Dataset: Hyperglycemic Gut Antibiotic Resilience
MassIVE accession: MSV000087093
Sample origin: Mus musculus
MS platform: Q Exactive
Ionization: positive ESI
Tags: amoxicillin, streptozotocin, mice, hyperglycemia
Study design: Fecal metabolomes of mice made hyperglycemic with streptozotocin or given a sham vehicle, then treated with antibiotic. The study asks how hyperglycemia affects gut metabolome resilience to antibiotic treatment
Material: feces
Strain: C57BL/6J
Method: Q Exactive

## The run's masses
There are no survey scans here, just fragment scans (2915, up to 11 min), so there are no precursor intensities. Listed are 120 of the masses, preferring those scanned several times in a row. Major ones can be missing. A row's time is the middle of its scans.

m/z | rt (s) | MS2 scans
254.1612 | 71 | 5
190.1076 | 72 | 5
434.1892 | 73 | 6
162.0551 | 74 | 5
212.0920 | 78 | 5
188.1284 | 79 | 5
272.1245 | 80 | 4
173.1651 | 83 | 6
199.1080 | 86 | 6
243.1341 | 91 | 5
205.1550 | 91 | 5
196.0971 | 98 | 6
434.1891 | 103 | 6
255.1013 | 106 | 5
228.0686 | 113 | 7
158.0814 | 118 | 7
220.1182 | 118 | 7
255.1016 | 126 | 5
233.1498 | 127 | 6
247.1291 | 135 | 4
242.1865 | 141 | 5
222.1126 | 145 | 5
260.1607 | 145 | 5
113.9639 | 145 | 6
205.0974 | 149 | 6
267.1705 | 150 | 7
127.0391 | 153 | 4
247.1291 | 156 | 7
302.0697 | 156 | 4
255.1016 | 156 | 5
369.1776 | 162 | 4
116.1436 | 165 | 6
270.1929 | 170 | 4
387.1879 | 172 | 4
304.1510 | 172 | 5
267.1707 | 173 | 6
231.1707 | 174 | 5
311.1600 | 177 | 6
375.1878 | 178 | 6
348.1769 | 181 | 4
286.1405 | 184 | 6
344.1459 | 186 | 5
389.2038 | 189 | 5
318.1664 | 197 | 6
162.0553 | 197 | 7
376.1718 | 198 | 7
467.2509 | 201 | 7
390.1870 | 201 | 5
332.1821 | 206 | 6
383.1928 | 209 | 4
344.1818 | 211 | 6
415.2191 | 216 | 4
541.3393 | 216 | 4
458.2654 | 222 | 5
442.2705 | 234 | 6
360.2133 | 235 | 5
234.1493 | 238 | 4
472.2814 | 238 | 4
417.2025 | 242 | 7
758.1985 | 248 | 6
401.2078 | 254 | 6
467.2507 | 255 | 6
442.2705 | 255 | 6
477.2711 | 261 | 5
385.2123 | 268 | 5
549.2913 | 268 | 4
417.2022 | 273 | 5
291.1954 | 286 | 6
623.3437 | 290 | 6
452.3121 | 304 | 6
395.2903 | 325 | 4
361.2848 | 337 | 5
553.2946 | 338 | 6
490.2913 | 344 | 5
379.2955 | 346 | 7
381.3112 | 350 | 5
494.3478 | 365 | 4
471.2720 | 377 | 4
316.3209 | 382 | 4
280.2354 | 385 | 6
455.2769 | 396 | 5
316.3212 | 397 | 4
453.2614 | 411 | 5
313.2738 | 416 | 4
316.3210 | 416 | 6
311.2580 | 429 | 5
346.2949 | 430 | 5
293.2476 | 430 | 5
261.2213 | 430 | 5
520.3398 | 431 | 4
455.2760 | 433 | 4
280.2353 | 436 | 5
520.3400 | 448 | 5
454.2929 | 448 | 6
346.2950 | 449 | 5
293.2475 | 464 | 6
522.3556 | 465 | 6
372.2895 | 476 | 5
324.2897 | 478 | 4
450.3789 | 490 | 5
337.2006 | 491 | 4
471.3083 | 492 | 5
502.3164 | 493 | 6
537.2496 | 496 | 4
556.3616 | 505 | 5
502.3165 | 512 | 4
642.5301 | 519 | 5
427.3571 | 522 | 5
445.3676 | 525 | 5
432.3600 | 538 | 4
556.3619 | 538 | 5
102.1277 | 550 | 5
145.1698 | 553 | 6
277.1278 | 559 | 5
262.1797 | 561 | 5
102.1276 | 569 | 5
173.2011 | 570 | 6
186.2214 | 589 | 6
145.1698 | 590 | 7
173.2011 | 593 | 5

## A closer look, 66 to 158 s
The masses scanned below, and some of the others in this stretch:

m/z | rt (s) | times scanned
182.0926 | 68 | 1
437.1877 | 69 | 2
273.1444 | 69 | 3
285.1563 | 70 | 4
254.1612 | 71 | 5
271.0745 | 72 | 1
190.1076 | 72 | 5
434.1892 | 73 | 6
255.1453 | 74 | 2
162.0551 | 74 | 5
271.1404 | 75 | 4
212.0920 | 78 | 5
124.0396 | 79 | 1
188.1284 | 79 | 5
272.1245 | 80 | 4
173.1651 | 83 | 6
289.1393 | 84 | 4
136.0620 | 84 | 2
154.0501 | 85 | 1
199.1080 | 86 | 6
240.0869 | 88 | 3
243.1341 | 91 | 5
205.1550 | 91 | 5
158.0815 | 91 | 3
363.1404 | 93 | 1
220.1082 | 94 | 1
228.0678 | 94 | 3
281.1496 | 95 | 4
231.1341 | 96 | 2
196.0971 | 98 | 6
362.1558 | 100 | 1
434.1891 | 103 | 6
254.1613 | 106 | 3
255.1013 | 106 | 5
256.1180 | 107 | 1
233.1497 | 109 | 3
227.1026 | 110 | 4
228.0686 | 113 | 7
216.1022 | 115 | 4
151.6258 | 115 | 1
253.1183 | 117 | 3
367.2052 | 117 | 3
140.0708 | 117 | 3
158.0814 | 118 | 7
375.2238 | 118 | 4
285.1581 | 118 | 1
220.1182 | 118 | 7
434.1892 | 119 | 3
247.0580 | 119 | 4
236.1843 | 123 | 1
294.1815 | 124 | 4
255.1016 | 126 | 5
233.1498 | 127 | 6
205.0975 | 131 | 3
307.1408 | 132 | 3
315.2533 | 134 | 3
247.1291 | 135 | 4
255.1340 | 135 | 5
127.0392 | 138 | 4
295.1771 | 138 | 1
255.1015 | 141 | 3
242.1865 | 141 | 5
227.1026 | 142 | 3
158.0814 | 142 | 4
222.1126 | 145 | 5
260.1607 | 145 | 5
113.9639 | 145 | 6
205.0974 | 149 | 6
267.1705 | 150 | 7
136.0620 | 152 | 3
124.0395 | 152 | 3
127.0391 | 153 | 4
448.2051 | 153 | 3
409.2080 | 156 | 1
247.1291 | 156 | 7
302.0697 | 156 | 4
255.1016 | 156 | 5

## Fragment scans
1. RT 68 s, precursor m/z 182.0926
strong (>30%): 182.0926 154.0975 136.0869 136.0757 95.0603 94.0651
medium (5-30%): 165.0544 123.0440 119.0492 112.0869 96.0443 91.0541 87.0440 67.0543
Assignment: C8H12N3O2+; most likely C8H11N3O2 as [M+H]+. No structure assigned. Confidence 0.82.
Assigned peaks:
  67.0543 C5H7+
  87.0440 C4H7O2+
  91.0541 C7H7+
  94.0651 C6H8N+
  95.0603 C5H7N2+
  96.0443 C5H6NO+
  112.0869 C5H10N3+
  123.0440 C7H7O2+
  136.0869 C7H10N3+
  154.0975 C7H12N3O+
  182.0926 C8H12N3O2+ precursor
Chance of each structure for C8H11N3O2 [M+H]+:
  CC(=O)C(=O)NCCc1cnc[nH]1 (in silico) (0.11)
  none of these (0.89)

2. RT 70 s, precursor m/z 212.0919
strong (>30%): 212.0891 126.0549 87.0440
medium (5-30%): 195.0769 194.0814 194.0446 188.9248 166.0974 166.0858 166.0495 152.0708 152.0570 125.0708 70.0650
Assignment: Precursor loses H2O to 194.0814, CH2O2 to 166.0858. Ranked ion formulas (unconfirmed): C10H14NO4+ 0.89. The first would be C10H13NO4 as [M+H]+. Under C10H14NO4+: fragments: 194.0814 C10H12NO3+, 166.0858 C9H12NO2+, 166.0495 C8H8NO3+, 152.0708 C8H10NO2+, 126.0549 C6H8NO2+, 87.0440 C4H7O2+, 70.0650 C4H8N+. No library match.

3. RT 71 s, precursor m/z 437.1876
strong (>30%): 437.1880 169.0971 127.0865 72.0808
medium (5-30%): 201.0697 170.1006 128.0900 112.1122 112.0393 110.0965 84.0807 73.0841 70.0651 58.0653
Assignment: By mass alone: 169.0971 C8H13N2O2+, 127.0865 C6H11N2O+, 112.1122 C7H14N+, 112.0393 C5H6NO2+, 110.0965 C7H12N+, 84.0807 C5H10N+, 72.0808 C4H10N+, 70.0651 C4H8N+, 58.0653 C3H8N+. Possible markers: 84.0807 (lysine or pipecolate immonium), 70.0651 (proline immonium). Ranked ion formulas (unconfirmed): C18H34N2O6PS+ 0.14. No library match.

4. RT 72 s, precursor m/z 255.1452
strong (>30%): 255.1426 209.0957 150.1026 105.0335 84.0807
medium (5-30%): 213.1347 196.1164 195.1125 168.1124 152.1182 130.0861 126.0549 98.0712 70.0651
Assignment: Precursor loses C2H2O to 213.1347. Ranked ion formulas (unconfirmed): C11H19N4O3+ 0.79. The first would be C11H18N4O3 as [M+H]+. Under C11H19N4O3+: peaks explained: 213.1347 C9H17N4O2+, 195.1125 C10H15N2O2+, 168.1124 C8H14N3O+, 152.1182 C8H14N3+, 150.1026 C8H12N3+, 130.0861 C6H12NO2+, 126.0549 C6H8NO2+, 105.0335 C7H5O+, 98.0712 C4H8N3+, 84.0807 C5H10N+, 70.0651 C4H8N+. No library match.

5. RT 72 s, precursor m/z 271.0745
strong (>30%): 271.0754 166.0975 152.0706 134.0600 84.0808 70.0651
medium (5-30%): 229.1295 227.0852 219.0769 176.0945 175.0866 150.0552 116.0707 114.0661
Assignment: C11H15N2O4S+; most likely C11H14N2O4S as [M+H]+. No structure assigned. A better scan would help confirm this. Confidence 0.83.
Assigned peaks:
  70.0651 C4H8N+
  84.0808 C5H10N+
  116.0707 C5H10NO2+
  134.0600 C8H8NO+
  150.0552 C8H8NO2+
  152.0706 C8H10NO2+
  175.0866 C10H11N2O+
  176.0945 C10H12N2O+•
  219.0769 C11H11N2O3+
  227.0852 C10H15N2O2S+
  271.0754 C11H15N2O4S+ precursor
Chance of each structure for C11H14N2O4S [M+H]+:
  Cc1ncc(CO)c(C2NC(C(=O)O)CS2)c1O (0.44)
  Cc1ncc(CO)c(C=NC(CS)C(=O)O)c1O (in silico) (0.05)
  none of these (0.51)

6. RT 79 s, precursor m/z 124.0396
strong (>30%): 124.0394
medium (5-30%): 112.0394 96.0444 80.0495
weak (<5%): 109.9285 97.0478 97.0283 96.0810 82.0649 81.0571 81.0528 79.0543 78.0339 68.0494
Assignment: C6H6NO2+; most likely C6H5NO2 as [M+H]+. No structure assigned. Confidence 0.77.
Assigned peaks:
  68.0494 C4H6N+
  78.0339 C5H4N+
  80.0495 C5H6N+
  96.0444 C5H6NO+
  97.0283 C5H5O2+
  124.0394 C6H6NO2+ precursor

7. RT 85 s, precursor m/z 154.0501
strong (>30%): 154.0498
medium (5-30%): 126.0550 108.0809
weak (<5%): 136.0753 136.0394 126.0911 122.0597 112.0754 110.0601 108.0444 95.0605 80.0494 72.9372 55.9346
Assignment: C7H8NO3+; most likely C7H7NO3 as [M+H]+. No structure assigned. Confidence 0.80.
Assigned peaks:
  80.0494 C5H6N+
  108.0444 C6H6NO+
  110.0601 C6H8NO+
  126.0550 C6H8NO2+
  136.0394 C7H6NO2+
  154.0498 C7H8NO3+ precursor

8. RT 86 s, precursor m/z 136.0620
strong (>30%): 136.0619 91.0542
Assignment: Ion formula C5H6N5+; adduct and structure open. Some main peaks are unassigned, so the spectrum may be mixed.

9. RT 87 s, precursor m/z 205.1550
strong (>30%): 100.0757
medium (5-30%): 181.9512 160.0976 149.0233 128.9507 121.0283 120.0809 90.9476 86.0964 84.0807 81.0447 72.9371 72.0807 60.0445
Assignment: Ion formula probably C9H21N2O3+. Confidence 0.76.
Assigned peaks:
  60.0445 C2H6NO+
  72.0807 C4H10N+
  81.0447 C4H5N2+
  84.0807 C5H10N+
  86.0964 C5H12N+
  100.0757 C5H10NO+
  120.0809 C8H10N+
  160.0976 C7H14NO3+

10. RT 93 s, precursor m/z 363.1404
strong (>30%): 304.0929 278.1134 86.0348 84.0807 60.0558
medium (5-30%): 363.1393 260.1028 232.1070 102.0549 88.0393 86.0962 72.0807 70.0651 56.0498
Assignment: By mass alone: 102.0549 C4H8NO2+, 88.0393 C3H6NO2+, 86.0962 C5H12N+, 84.0807 C5H10N+, 72.0807 C4H10N+, 70.0651 C4H8N+, 56.0498 C3H6N+. Possible markers: 84.0807 (lysine or pipecolate immonium). No formula scored well. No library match.

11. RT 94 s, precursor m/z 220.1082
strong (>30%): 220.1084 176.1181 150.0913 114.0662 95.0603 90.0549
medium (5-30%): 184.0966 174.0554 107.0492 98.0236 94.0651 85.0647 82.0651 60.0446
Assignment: Ion formula probably C11H14N3O2+. Confidence 0.53.
Assigned peaks:
  60.0446 C2H6NO+
  82.0651 C5H8N+
  85.0647 C5H9O+
  90.0549 C3H8NO2+
  94.0651 C6H8N+
  95.0603 C5H7N2+
  98.0236 C4H4NO2+
  107.0492 C7H7O+
  114.0662 C4H8N3O+
  150.0913 C9H12NO+
  174.0554 C10H8NO2+
  176.1181 C10H14N3+
  220.1084 C11H14N3O2+ precursor
Chance of each structure for C11H13N3O2 [M+H]+:
  CN1C(N)=NC(=O)C1Cc1ccc(O)cc1 (0.25)
  none of these (0.75)

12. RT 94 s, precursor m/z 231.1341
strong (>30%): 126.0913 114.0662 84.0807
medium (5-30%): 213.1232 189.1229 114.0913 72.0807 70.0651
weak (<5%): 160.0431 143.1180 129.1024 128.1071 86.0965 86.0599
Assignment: Likely N,N'-Diacetyl-lysine, CC(=O)NCCCCC(NC(C)=O)C(=O)O (C10H18N2O4, [M+H]+). Confidence 0.77. Class: Carboxylic acids and derivatives.
Assigned peaks:
  70.0651 C4H8N+
  72.0807 C4H10N+
  84.0807 C5H10N+
  86.0965 C5H12N+
  114.0913 C6H12NO+ (piece *CCCCNC(C)=O)
  126.0913 C7H12NO+
  189.1229 C8H17N2O3+
  213.1232 C10H17N2O3+
Chance of each structure for C10H18N2O4 [M+H]+:
  N,N'-Diacetyl-lysine, CC(=O)NCCCCC(NC(C)=O)C(=O)O (0.77)
  none of these (0.23)

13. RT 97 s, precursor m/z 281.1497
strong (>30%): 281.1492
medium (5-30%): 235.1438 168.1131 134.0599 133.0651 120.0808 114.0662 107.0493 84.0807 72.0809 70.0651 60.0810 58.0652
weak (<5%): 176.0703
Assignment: [M]+ of C14H21N2O4; best candidate, uncertain: C[N+](C)(C)CC(=O)NC(Cc1ccc(O)cc1)C(=O)O. Confidence 0.66.
Assigned peaks:
  58.0652 C3H8N+
  60.0810 C3H10N+
  70.0651 C4H8N+
  72.0809 C4H10N+
  84.0807 C5H10N+
  107.0493 C7H7O+
  120.0808 C8H10N+
  133.0651 C9H9O+
  134.0599 C8H8NO+
  176.0703 C10H10NO2+
  235.1438 C13H19N2O2+
  281.1492 C14H21N2O4+ precursor
Chance of each structure for C14H21N2O4 [M]+:
  C[N+](C)(C)CC(=O)NC(Cc1ccc(O)cc1)C(=O)O (0.66)
  none of these (0.34)

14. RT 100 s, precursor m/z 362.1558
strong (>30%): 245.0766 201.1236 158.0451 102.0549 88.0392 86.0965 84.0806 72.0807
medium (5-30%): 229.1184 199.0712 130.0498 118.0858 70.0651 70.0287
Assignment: Tentatively Asp-Glu-Val, CC(C)C(NC(=O)C(CCC(=O)O)NC(=O)C(N)CC(=O)O)C(=O)O or a related isomer (C14H23N3O8, [M+H]+). A better scan would help confirm this. Confidence 0.51.
Assigned peaks:
  70.0287 C3H4NO+
  70.0651 C4H8N+
  72.0807 C4H10N+
  84.0806 C5H10N+
  86.0965 C5H12N+
  88.0392 C3H6NO2+
  102.0549 C4H8NO2+
  118.0858 C5H12NO2+
  130.0498 C5H8NO3+
  158.0451 C6H8NO4+
  199.0712 C8H11N2O4+
  201.1236 C9H17N2O3+
  229.1184 C10H17N2O4+
  245.0766 C9H13N2O6+
Chance of each structure for C14H23N3O8 [M+H]+:
  Asp-Glu-Val, CC(C)C(NC(=O)C(CCC(=O)O)NC(=O)C(N)CC(=O)O)C(=O)O (0.36)
  none of these (0.64)

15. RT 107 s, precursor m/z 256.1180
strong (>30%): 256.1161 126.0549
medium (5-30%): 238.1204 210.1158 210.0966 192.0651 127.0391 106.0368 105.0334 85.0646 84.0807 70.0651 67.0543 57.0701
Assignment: Ranked ion formulas (unconfirmed): C12H18NO5+ 0.81. The first would be C12H17NO5 as [M+H]+. Under C12H18NO5+: assigned ions: 192.0651 C10H10NO3+, 127.0391 C6H7O3+, 126.0549 C6H8NO2+, 105.0334 C7H5O+, 85.0646 C5H9O+, 84.0807 C5H10N+, 70.0651 C4H8N+, 67.0543 C5H7+, 57.0701 C4H9+. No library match.

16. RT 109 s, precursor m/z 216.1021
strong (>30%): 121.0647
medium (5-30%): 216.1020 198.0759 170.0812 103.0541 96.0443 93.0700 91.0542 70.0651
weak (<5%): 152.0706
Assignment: C13H14NO2+; most likely C13H13NO2 as [M+H]+. No structure assigned. Confidence 0.78.
Assigned peaks:
  70.0651 C4H8N+
  91.0542 C7H7+
  93.0700 C7H9+
  96.0443 C5H6NO+
  103.0541 C8H7+
  121.0647 C8H9O+
  152.0706 C8H10NO2+
  216.1020 C13H14NO2+ precursor
Chance of each structure for C13H14NO2 [M]+:
  Oc1ccc(CC[n+]2cccc(O)c2)cc1 (in silico) (0.19)
  none of these (0.81)

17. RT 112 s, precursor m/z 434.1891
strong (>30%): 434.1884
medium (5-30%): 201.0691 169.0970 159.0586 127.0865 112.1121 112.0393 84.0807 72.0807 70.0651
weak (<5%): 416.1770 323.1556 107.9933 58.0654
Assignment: C17H32N5O4S2+; most likely C17H31N5O4S2 as [M+H]+. No structure assigned. Confidence 0.85.
Assigned peaks:
  58.0654 C3H8N+
  70.0651 C4H8N+
  72.0807 C4H10N+
  84.0807 C5H10N+
  107.9933 C2H6NS2+
  112.0393 C5H6NO2+
  112.1121 C7H14N+
  127.0865 C6H11N2O+
  159.0586 C6H11N2OS+
  169.0970 C8H13N2O2+
  323.1556 C12H27N4O2S2+
  416.1770 C17H30N5O3S2+
  434.1884 C17H32N5O4S2+ precursor

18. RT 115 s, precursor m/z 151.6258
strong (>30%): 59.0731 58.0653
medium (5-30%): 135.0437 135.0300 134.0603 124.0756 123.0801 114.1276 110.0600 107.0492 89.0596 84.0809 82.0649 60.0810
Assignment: No formula scored well. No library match.

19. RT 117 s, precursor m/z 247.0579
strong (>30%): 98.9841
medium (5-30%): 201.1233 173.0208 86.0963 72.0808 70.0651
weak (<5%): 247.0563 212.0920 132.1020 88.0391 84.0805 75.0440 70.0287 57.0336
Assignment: By mass alone: 86.0963 C5H12N+, 72.0808 C4H10N+, 70.0651 C4H8N+. Possible markers: 86.0963 (leucine or isoleucine immonium). No formula scored well. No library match.

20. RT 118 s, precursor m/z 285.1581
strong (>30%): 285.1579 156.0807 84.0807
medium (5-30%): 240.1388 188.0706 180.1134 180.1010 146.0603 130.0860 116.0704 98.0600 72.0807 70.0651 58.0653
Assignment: By mass alone: 156.0807 C11H10N+, 130.0860 C6H12NO2+, 116.0704 C5H10NO2+, 98.0600 C5H8NO+, 84.0807 C5H10N+, 72.0807 C4H10N+, 70.0651 C4H8N+, 58.0653 C3H8N+. Possible markers: 84.0807 (lysine or pipecolate immonium), 70.0651 (proline immonium). No formula scored well. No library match.

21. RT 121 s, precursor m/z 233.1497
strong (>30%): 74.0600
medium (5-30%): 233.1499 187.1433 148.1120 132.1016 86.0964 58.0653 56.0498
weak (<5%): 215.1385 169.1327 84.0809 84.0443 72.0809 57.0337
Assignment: C10H21N2O4+; most likely C10H20N2O4 as [M+H]+. No structure assigned. Confidence 0.98. Class: Carboxylic acids and derivatives.
Assigned peaks:
  56.0498 C3H6N+
  58.0653 C3H8N+
  72.0809 C4H10N+
  74.0600 C3H8NO+
  86.0964 C5H12N+
  132.1016 C6H14NO2+
  187.1433 C9H19N2O2+
  215.1385 C10H19N2O3+
  233.1499 C10H21N2O4+ precursor

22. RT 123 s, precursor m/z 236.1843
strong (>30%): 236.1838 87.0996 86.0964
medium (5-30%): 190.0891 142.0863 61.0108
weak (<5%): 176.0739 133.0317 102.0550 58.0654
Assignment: By mass alone: 86.0964 C5H12N+. Possible markers: 86.0964 (leucine or isoleucine immonium). No formula scored well. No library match.

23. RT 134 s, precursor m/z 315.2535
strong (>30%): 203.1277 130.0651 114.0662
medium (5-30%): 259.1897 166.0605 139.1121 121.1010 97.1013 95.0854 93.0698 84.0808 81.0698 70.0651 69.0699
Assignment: Precursor loses C4H8 to 259.1897. By mass alone: 139.1121 C9H15O+, 130.0651 C9H8N+, 114.0662 C4H8N3O+, 97.1013 C7H13+, 95.0854 C7H11+, 93.0698 C7H9+, 84.0808 C5H10N+, 81.0698 C6H9+, 70.0651 C4H8N+, 69.0699 C5H9+. Possible markers: 130.0651 (indole methylene), 84.0808 (lysine or pipecolate immonium). No formula scored well. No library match.

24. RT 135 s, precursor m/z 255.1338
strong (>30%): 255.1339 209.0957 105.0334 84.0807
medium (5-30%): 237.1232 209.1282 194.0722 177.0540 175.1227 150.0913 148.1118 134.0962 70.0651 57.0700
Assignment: C12H19N2O4+; most likely C12H18N2O4 as [M+H]+. No structure assigned. Confidence 0.75.
Assigned peaks:
  57.0700 C4H9+
  70.0651 C4H8N+
  84.0807 C5H10N+
  105.0334 C7H5O+
  134.0962 C9H12N+
  148.1118 C10H14N+
  150.0913 C9H12NO+
  175.1227 C11H15N2+
  177.0540 C10H9O3+
  209.1282 C11H17N2O2+
  237.1232 C12H17N2O3+
  255.1339 C12H19N2O4+ precursor

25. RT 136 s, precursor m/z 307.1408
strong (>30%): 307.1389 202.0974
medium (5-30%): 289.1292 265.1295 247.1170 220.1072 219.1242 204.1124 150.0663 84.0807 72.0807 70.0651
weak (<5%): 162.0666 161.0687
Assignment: Precursor loses H2O to 289.1292, C2H2O to 265.1295. Ranked ion formulas (unconfirmed): C14H19N4O4+ 0.73. The first would be C14H18N4O4 as [M+H]+. Under C14H19N4O4+: peaks explained: 289.1292 C14H17N4O3+, 265.1295 C12H17N4O3+, 220.1072 C11H14N3O2+, 219.1242 C11H15N4O+, 204.1124 C11H14N3O+, 202.0974 C11H12N3O+, 162.0666 C8H8N3O+, 150.0663 C7H8N3O+, 84.0807 C5H10N+, 72.0807 C4H10N+, 70.0651 C4H8N+. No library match.

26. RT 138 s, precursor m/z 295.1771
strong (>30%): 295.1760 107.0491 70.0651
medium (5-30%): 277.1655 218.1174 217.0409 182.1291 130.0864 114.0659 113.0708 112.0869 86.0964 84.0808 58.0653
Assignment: Precursor loses H2O to 277.1655. Ranked ion formulas (unconfirmed): C14H23N4O3+ 0.72. The first would be C14H22N4O3 as [M+H]+. Under C14H23N4O3+: assigned product ions: 277.1655 C14H21N4O2+, 218.1174 C13H16NO2+, 182.1291 C9H16N3O+, 130.0864 C6H12NO2+, 114.0659 C4H8N3O+, 113.0708 C5H9N2O+, 112.0869 C5H10N3+, 107.0491 C7H7O+, 86.0964 C5H12N+, 84.0808 C5H10N+, 70.0651 C4H8N+, 58.0653 C3H8N+. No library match.

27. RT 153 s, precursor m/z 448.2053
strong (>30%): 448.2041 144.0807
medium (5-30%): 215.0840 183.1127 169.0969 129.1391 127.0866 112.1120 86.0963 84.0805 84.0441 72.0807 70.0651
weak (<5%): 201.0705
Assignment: By mass alone: 144.0807 C10H10N+, 129.1391 C7H17N2+, 127.0866 C6H11N2O+, 112.1120 C7H14N+, 86.0963 C5H12N+, 84.0805 C5H10N+, 84.0441 C4H6NO+, 72.0807 C4H10N+, 70.0651 C4H8N+. Possible markers: 86.0963 (leucine or isoleucine immonium), 84.0805 (lysine or pipecolate immonium), 84.0441 (glutamate or glutamine fragment). Ranked ion formulas (unconfirmed): C26H30N3O2S+ 0.47. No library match.

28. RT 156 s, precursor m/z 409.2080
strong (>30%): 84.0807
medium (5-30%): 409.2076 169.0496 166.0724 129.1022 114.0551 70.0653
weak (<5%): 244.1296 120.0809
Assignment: C19H29N4O6+; most likely C19H28N4O6 as [M+H]+. No structure assigned. A better scan would help confirm this. Confidence 0.93.
Assigned peaks:
  70.0653 C4H8N+
  84.0807 C5H10N+
  114.0551 C5H8NO2+
  120.0809 C8H10N+
  129.1022 C6H13N2O+
  169.0496 C8H9O4+
  409.2076 C19H29N4O6+ precursor
Chance of each structure for C19H28N4O6 [M+H]+:
  Lys-Asp-Phe, NCCCCC(N)C(=O)NC(CC(=O)O)C(=O)NC(Cc1ccccc1)C(=O)O (0.44)
  none of these (0.56)

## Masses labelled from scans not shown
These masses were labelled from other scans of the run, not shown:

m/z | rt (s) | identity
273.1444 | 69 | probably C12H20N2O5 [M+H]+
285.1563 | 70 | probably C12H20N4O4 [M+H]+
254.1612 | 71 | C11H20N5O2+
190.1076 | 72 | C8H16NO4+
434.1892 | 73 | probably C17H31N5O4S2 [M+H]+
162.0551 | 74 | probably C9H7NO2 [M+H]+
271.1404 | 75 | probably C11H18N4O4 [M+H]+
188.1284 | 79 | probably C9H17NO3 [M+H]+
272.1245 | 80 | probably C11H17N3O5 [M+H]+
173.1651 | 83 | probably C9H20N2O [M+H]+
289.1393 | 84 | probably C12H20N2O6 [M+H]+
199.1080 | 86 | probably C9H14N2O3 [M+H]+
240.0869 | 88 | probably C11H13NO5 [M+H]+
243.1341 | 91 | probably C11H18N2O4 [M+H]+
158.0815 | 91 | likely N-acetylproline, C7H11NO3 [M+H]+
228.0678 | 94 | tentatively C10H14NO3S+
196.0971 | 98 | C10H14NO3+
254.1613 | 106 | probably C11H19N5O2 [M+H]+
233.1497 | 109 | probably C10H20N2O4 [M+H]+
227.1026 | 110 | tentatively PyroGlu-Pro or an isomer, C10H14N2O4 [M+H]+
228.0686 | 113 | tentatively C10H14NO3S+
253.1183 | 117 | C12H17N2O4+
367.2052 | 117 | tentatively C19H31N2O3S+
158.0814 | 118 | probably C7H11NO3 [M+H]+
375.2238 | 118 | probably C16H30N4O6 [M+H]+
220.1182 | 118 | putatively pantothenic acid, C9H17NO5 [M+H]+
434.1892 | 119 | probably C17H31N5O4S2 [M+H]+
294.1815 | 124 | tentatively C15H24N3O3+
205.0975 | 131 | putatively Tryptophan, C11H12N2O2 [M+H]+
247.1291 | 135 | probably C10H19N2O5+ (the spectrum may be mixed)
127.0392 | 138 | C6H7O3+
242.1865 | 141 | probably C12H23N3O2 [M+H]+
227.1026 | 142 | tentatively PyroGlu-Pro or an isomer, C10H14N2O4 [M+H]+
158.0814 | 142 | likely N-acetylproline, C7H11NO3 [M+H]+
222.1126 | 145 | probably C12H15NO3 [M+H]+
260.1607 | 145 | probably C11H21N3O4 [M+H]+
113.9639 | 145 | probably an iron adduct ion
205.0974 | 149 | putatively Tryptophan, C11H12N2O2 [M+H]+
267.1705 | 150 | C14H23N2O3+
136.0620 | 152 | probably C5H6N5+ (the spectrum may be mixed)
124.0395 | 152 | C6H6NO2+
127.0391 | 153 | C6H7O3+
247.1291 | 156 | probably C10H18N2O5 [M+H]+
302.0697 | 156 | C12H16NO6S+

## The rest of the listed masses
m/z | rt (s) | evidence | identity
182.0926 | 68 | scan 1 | probably C8H11N3O2 [M+H]+
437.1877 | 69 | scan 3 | unlabelled
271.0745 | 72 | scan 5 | probably C11H14N2O4S [M+H]+
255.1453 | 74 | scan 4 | unlabelled
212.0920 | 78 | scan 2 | unlabelled
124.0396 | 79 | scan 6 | probably C6H5NO2 [M+H]+
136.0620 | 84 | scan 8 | probably C5H6N5+ (the spectrum may be mixed)
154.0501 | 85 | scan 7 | probably C7H7NO3 [M+H]+
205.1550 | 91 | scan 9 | tentatively C9H21N2O3+
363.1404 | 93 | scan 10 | unlabelled
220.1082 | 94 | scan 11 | tentatively C11H14N3O2+
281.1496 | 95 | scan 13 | tentatively C[N+](C)(C)CC(=O)NC(Cc1ccc(O)cc1)C(=O)O, C14H21N2O4 [M]+
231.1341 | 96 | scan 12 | likely N,N'-Diacetyl-lysine, C10H18N2O4 [M+H]+
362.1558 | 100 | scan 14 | tentatively Asp-Glu-Val or an isomer, C14H23N3O8 [M+H]+
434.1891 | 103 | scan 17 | probably C17H31N5O4S2 [M+H]+
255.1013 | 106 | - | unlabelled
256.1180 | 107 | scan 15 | unlabelled
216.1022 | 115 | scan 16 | probably C13H13NO2 [M+H]+
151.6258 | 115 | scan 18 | unlabelled
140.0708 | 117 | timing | probably [M+H-H2O]+ of the molecule that gives 158.0814 (C7H11NO3)
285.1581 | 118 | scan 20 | unlabelled
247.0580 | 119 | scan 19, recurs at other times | unlabelled (perhaps background, or a peak's tail)
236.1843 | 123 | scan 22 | unlabelled
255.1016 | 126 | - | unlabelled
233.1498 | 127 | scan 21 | probably C10H20N2O4 [M+H]+
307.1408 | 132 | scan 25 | unlabelled
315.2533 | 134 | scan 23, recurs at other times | unlabelled (perhaps background, or a peak's tail)
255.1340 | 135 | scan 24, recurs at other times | probably C12H18N2O4 [M+H]+ (perhaps background, or a peak's tail)
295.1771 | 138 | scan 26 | unlabelled
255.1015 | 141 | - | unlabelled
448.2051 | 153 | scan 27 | unlabelled
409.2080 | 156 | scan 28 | probably C19H28N4O6 [M+H]+
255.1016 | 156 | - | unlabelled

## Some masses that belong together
- At 118 s, 2 masses probably come from one molecule, C7H11NO3: 158.0814 [M+H]+ and 140.0708 [M+H-H2O]+.